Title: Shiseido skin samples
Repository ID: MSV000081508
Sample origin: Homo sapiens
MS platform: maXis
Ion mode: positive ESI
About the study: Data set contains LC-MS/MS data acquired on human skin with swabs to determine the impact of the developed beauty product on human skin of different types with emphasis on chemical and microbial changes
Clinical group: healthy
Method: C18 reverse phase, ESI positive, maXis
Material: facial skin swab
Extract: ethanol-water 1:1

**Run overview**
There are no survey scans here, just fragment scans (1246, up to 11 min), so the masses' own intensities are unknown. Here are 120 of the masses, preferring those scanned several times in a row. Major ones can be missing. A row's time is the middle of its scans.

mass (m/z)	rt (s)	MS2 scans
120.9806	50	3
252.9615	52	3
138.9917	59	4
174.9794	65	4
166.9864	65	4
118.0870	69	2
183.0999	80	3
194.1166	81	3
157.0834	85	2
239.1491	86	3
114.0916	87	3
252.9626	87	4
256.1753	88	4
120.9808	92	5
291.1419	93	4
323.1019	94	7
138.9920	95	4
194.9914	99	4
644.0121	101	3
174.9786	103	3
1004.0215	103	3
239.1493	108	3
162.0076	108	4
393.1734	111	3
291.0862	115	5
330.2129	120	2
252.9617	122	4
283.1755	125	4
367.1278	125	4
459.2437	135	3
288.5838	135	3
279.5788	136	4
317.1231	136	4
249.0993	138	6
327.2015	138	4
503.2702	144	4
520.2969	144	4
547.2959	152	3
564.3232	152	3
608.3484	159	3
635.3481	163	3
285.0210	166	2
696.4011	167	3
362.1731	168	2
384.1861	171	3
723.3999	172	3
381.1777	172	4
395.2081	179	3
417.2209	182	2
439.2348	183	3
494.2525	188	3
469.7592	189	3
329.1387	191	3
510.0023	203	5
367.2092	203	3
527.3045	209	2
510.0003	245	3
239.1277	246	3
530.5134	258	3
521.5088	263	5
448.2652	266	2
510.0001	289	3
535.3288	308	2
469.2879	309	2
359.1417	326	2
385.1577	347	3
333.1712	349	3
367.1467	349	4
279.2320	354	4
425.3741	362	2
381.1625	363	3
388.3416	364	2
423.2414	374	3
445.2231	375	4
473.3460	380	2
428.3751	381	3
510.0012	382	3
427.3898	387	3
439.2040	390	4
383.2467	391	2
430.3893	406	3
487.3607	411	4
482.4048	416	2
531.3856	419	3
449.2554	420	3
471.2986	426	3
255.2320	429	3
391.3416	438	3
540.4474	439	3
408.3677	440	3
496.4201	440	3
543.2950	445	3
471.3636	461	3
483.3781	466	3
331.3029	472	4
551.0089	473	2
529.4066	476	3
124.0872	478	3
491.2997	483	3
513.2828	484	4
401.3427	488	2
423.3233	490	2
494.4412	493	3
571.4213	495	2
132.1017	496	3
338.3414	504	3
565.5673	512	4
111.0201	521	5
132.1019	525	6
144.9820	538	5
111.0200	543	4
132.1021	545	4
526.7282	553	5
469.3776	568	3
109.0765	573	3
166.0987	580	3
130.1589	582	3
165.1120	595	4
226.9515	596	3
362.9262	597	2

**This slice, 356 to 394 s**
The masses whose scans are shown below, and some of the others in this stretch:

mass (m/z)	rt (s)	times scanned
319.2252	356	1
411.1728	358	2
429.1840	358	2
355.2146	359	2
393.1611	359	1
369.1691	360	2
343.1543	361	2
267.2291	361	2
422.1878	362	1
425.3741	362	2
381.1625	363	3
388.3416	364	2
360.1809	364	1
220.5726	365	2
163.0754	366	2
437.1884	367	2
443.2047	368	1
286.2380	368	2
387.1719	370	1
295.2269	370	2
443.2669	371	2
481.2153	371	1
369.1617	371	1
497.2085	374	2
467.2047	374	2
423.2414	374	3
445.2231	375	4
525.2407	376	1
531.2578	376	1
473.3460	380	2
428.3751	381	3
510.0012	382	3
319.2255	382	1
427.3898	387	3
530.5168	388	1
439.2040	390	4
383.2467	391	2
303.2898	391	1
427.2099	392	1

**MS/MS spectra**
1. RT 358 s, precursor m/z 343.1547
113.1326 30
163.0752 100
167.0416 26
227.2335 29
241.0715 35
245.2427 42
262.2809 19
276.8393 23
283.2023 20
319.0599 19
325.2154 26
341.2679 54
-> The ion is C20H23O5+. A better scan would help confirm this. Much of the strong signal is not assigned to this ion.

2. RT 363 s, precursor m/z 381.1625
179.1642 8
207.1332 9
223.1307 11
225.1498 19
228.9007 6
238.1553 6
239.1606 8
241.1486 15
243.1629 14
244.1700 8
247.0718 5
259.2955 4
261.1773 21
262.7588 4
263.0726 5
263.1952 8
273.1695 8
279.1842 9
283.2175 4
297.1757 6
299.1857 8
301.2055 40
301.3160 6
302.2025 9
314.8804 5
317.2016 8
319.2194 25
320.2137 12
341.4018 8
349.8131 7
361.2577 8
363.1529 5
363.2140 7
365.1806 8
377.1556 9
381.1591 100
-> Losses from the precursor: H2O to 363.1529, SO3 to 301.2055.

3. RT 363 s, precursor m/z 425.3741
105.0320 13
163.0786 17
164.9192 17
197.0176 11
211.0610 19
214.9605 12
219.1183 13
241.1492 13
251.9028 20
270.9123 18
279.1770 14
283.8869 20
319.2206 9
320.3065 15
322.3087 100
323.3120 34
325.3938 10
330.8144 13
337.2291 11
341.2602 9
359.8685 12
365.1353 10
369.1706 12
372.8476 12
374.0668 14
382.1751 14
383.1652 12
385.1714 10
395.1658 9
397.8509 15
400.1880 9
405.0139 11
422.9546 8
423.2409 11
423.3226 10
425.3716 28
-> Best ion formula, uncertain: C25H49N2O3+. Much of the strong signal is not assigned to this ion.

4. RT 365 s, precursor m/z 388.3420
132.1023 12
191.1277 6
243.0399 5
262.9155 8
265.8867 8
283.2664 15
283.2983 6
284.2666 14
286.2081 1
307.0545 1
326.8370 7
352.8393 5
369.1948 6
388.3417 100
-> Best ion formula, uncertain: C22H46NO4+. A better scan would help confirm this.

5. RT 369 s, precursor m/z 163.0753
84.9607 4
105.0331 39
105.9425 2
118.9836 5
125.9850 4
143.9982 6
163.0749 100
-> Ion C10H11O2+, likely [M+H]+ of C10H10O2; structure open. Confidence 0.78.
Annotated peaks:
- 105.0331 = C7H5O+
- 163.0749 = C10H11O2+ precursor
Chance of each structure for C10H10O2 [M+H]+:
- 1-(7-methoxycyclohepta-1,3,4,6-tetraen-1-yl)ethanone, COC1=CC=C=CC=C1C(C)=O: 0.20
- Benzoylacetone, CC(=O)CC(=O)c1ccccc1: 0.10
- Allyl benzoate, C=CCOC(=O)c1ccccc1: 0.07
- other: 0.63

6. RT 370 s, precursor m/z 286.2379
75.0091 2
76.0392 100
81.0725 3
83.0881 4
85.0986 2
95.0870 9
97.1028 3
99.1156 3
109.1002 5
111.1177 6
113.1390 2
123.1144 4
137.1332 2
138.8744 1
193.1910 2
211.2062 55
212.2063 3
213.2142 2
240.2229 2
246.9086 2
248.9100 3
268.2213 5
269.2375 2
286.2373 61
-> [M+H]+ of C16H31NO3; probably Gly-C14:0, CCCCCCCCCCCCCC(=O)NCC(=O)O or a near isomer. Confidence 0.87. Likely class: Carboxylic acids and derivatives.
Annotated peaks:
- 76.0392 = C2H6NO2+
- 95.0870 = C7H11+
- 109.1002 = C8H13+
- 111.1177 = C8H15+
- 211.2062 = C14H27O+
- 286.2373 = C16H32NO3+ precursor

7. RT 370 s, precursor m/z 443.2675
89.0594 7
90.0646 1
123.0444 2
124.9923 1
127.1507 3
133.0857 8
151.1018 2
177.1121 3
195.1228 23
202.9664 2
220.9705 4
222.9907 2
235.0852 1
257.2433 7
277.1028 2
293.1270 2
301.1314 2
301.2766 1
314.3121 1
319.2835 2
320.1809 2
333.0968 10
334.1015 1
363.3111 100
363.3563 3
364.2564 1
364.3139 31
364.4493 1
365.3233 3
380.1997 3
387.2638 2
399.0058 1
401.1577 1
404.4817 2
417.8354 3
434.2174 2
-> Tentatively CCCCCCCCCCCCOCCOCCOCCOCCOS(=O)(=O)O or a related isomer (C20H42O8S, [M+H]+). A better scan would help confirm this. Confidence 0.53.
Annotated peaks:
- 89.0594 = C4H9O2+
- 133.0857 = C6H13O3+
- 195.1228 = C8H19O5+
- 363.3111 = C20H43O5+

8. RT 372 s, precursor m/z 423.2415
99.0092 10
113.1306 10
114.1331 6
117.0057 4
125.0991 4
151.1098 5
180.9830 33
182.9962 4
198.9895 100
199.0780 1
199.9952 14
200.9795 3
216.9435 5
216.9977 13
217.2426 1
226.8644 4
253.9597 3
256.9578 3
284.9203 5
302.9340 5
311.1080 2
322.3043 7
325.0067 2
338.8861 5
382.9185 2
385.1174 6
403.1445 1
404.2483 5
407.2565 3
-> [M+H]+ of C20H38O7S; best candidate, uncertain: Docusate, CCCCC(CC)COC(=O)CC(C(=O)OCC(CC)CCCC)S(=O)(=O)O. Confidence 0.53. Likely class: Fatty Acyls. A better scan would help confirm this.
Annotated peaks:
- 99.0092 = C4H3O3+
Chance of each structure for C20H38O7S [M+H]+:
- Docusate, CCCCC(CC)COC(=O)CC(C(=O)OCC(CC)CCCC)S(=O)(=O)O: 0.53
- 1,4-dioctoxy-1,4-dioxobutane-2-sulfonic acid, CCCCCCCCOC(=O)CC(C(=O)OCCCCCCCC)S(=O)(=O)O: 0.06
- other: 0.41

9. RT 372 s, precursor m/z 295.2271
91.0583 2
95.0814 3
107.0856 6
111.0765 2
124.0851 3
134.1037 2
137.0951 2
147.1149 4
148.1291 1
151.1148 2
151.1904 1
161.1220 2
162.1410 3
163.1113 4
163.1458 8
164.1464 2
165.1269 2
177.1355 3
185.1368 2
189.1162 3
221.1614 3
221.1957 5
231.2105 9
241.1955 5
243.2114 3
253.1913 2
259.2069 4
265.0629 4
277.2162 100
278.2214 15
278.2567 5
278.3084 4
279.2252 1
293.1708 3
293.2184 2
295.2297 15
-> Ion C18H31O3+, likely [M+H]+ of C18H30O3; structure open. Confidence 0.85.
Annotated peaks:
- 107.0856 = C8H11+
- 163.1113 = C11H15O+
- 231.2105 = C17H27+
- 241.1955 = C18H25+
- 277.2162 = C18H29O2+
- 295.2297 = C18H31O3+ precursor

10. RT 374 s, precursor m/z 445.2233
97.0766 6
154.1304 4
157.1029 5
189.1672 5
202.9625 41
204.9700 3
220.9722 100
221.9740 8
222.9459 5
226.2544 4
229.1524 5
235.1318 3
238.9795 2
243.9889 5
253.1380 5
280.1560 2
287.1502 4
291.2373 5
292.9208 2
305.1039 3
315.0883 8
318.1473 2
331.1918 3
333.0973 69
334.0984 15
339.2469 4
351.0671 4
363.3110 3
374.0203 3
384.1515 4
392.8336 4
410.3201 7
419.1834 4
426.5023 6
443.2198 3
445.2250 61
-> Elutes with scan 8, and the two masses fit one molecule, C20H38O7S, as [M+H]+ there and [M+Na]+ here. [M+Na]+ of C20H38O7S; best candidate, uncertain: Docusate, CCCCC(CC)COC(=O)CC(C(=O)OCC(CC)CCCC)S(=O)(=O)O. Confidence 0.62. Likely class: Fatty Acyls.
Annotated peaks:
- 189.1672 = C11H25S+
- 220.9722 = C4H6NaO7S+
- 291.2373 = C16H35O2S+
- 315.0883 = C12H20NaO6S+
- 333.0973 = C12H22NaO7S+
Chance of each structure for C20H38O7S [M+Na]+:
- Docusate, CCCCC(CC)COC(=O)CC(C(=O)OCC(CC)CCCC)S(=O)(=O)O: 0.62
- CCC(C)CC(C)(C)OC(=O)CC(C(=O)OC(C)(C)CC(C)CC)S(=O)(=O)O: 0.05
- CCCCCC(C)(C)OC(=O)CC(C(=O)OC(C)(C)CCCCC)S(=O)(=O)O: 0.04
- CCCC(C)C(CC)OC(=O)CC(C(=O)OC(CC)C(C)CCC)S(=O)(=O)O: 0.03
- other: 0.26

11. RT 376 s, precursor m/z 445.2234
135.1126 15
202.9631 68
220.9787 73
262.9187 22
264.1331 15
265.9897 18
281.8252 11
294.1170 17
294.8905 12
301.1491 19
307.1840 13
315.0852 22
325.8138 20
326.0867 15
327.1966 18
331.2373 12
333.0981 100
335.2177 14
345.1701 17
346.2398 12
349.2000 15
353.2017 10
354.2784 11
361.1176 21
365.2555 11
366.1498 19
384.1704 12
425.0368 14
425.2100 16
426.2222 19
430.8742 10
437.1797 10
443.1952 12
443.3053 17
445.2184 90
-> Elutes with scan 8, and together they fit one molecule, C20H38O7S, as [M+H]+ there and [M+Na]+ here. [M+Na]+ of C20H38O7S; best candidate, uncertain: Docusate, CCCCC(CC)COC(=O)CC(C(=O)OCC(CC)CCCC)S(=O)(=O)O.

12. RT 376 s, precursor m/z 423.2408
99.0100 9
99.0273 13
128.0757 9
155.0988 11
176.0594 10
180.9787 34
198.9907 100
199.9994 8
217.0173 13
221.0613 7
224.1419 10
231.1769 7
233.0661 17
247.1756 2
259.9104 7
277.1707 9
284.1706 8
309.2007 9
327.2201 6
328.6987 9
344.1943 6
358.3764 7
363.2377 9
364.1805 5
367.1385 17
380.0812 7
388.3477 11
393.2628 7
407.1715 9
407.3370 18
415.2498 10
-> [M+H]+ of C20H38O7S; best candidate, uncertain: Docusate, CCCCC(CC)COC(=O)CC(C(=O)OCC(CC)CCCC)S(=O)(=O)O. Confidence 0.57. Likely class: Fatty Acyls.
Annotated peaks:
- 99.0273 = C5H7S+
- 180.9787 = C4H5O6S+
- 198.9907 = C4H7O7S+
- 217.0173 = C8H9O5S+
- 233.0661 = C9H13O7+
- 327.2201 = C18H31O5+
- 363.2377 = C18H35O7+
Chance of each structure for C20H38O7S [M+H]+:
- Docusate, CCCCC(CC)COC(=O)CC(C(=O)OCC(CC)CCCC)S(=O)(=O)O: 0.57
- 1,4-dioctoxy-1,4-dioxobutane-2-sulfonic acid, CCCCCCCCOC(=O)CC(C(=O)OCCCCCCCC)S(=O)(=O)O: 0.09
- other: 0.34

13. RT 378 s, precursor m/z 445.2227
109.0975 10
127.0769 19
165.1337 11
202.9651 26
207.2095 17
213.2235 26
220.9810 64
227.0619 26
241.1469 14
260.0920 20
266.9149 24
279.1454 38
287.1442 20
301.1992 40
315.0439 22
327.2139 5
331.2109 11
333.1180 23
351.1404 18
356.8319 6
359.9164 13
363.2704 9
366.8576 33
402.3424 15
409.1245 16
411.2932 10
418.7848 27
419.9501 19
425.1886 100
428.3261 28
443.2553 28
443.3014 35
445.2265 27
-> Elutes with scan 8, and together they fit one molecule, C20H38O7S, as [M+H]+ there and [M+Na]+ here. The ion is then C20H38NaO7S+.

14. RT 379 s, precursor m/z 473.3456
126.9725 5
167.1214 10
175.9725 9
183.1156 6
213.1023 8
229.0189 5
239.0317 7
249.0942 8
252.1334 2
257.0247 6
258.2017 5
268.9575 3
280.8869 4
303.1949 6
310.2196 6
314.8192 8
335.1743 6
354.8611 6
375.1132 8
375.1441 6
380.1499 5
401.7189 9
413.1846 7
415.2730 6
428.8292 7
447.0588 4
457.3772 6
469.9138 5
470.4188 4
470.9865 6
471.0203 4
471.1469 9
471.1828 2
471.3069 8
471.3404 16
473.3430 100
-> Best ion formula, uncertain: C24H50NaO7+. Another ion of the same compound would help confirm this.

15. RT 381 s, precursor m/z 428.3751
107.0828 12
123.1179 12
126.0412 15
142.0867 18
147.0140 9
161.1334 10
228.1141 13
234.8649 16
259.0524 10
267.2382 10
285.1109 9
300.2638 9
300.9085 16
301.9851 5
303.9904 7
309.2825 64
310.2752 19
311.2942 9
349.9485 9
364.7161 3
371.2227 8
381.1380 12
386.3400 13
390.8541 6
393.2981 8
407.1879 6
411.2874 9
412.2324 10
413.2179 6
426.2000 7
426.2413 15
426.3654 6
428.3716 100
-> The ion is C25H50NO4+. A better scan would help confirm this.

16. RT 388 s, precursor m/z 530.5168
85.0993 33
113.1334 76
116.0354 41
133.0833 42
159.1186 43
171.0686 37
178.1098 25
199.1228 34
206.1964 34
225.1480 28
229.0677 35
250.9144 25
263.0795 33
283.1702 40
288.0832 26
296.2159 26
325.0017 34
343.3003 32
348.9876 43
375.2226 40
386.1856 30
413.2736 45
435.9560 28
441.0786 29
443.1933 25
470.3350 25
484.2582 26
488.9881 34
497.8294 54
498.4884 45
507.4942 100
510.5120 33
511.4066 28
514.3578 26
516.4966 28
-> Losses from the precursor: HF to 510.5120, CH4O to 498.4884. Small ions: 113.1334 C8H17+.

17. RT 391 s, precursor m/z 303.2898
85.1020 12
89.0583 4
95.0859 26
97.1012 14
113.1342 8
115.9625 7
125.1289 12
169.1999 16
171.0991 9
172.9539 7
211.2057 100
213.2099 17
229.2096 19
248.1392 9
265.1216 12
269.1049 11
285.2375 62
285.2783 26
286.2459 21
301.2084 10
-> Losses from the precursor: H2O to 285.2783. Small ions: 113.1342 C8H17+, 97.1012 C7H13+, 85.1020 C6H13+.

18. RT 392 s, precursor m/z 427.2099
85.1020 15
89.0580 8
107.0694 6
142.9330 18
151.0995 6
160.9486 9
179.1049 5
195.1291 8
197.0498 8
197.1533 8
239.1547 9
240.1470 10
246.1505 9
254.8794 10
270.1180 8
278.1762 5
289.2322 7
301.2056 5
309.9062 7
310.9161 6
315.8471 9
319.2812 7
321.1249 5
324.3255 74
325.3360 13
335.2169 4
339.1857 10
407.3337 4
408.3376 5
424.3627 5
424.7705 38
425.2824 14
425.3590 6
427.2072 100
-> Small ions: 107.0694 C4H11O3+, 89.0580 C4H9O2+, 85.1020 C6H13+.

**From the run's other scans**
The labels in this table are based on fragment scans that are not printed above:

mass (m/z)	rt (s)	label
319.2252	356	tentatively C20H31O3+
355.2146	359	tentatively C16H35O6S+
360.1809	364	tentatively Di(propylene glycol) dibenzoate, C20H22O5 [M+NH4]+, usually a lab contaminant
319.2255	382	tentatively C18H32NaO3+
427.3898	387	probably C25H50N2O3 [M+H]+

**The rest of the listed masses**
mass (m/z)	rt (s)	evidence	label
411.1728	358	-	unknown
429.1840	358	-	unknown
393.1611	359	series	probably a PEG-type polymer or detergent, one of a series with steps of C2H4O
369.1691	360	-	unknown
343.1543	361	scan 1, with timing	probably [M+H]+ of the molecule that gives 360.1809 (tentatively Di(propylene glycol) dibenzoate), usually a lab contaminant
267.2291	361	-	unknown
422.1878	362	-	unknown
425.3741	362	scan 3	tentatively C25H49N2O3+ (the spectrum may be mixed)
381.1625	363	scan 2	unknown
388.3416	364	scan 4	tentatively C22H46NO4+
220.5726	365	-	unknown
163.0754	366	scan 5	probably C10H10O2 [M+H]+
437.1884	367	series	probably a PEG-type polymer or detergent, one of a series with steps of C2H4O
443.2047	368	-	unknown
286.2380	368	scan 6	likely Gly-C14:0 or an isomer, C16H31NO3 [M+H]+
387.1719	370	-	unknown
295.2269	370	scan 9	probably C18H30O3 [M+H]+
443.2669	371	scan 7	tentatively CCCCCCCCCCCCOCCOCCOCCOCCOS(=O)(=O)O or an isomer, C20H42O8S [M+H]+, usually a lab contaminant
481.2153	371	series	probably a PEG-type polymer or detergent, one of a series with steps of C2H4O
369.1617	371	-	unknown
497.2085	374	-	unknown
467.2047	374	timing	probably [M+2Na-H]+ of the molecule that gives 423.2414 (tentatively Docusate), usually a lab contaminant
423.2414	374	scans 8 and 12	tentatively Docusate, C20H38O7S [M+H]+, usually a lab contaminant
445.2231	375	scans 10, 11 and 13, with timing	probably [M+Na]+ of the molecule that gives 423.2414 (tentatively Docusate), usually a lab contaminant
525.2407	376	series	probably a PEG-type polymer or detergent, one of a series with steps of C2H4O
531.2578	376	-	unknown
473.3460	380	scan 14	tentatively C24H50NaO7+
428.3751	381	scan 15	probably C25H50NO4+
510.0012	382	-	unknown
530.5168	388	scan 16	unknown
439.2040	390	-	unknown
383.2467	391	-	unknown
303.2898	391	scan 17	unknown
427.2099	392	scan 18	unknown

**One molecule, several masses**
- At 364 s, 2 masses probably come from one molecule, tentatively Di(propylene glycol) dibenzoate (C20H22O5), usually a lab contaminant: 360.1809 [M+NH4]+ and 343.1543 [M+H]+.
- At 374 s, 3 masses probably come from one molecule, tentatively Docusate (C20H38O7S), usually a lab contaminant: 423.2414 [M+H]+, 445.2231 [M+Na]+ and 467.2047 [M+2Na-H]+.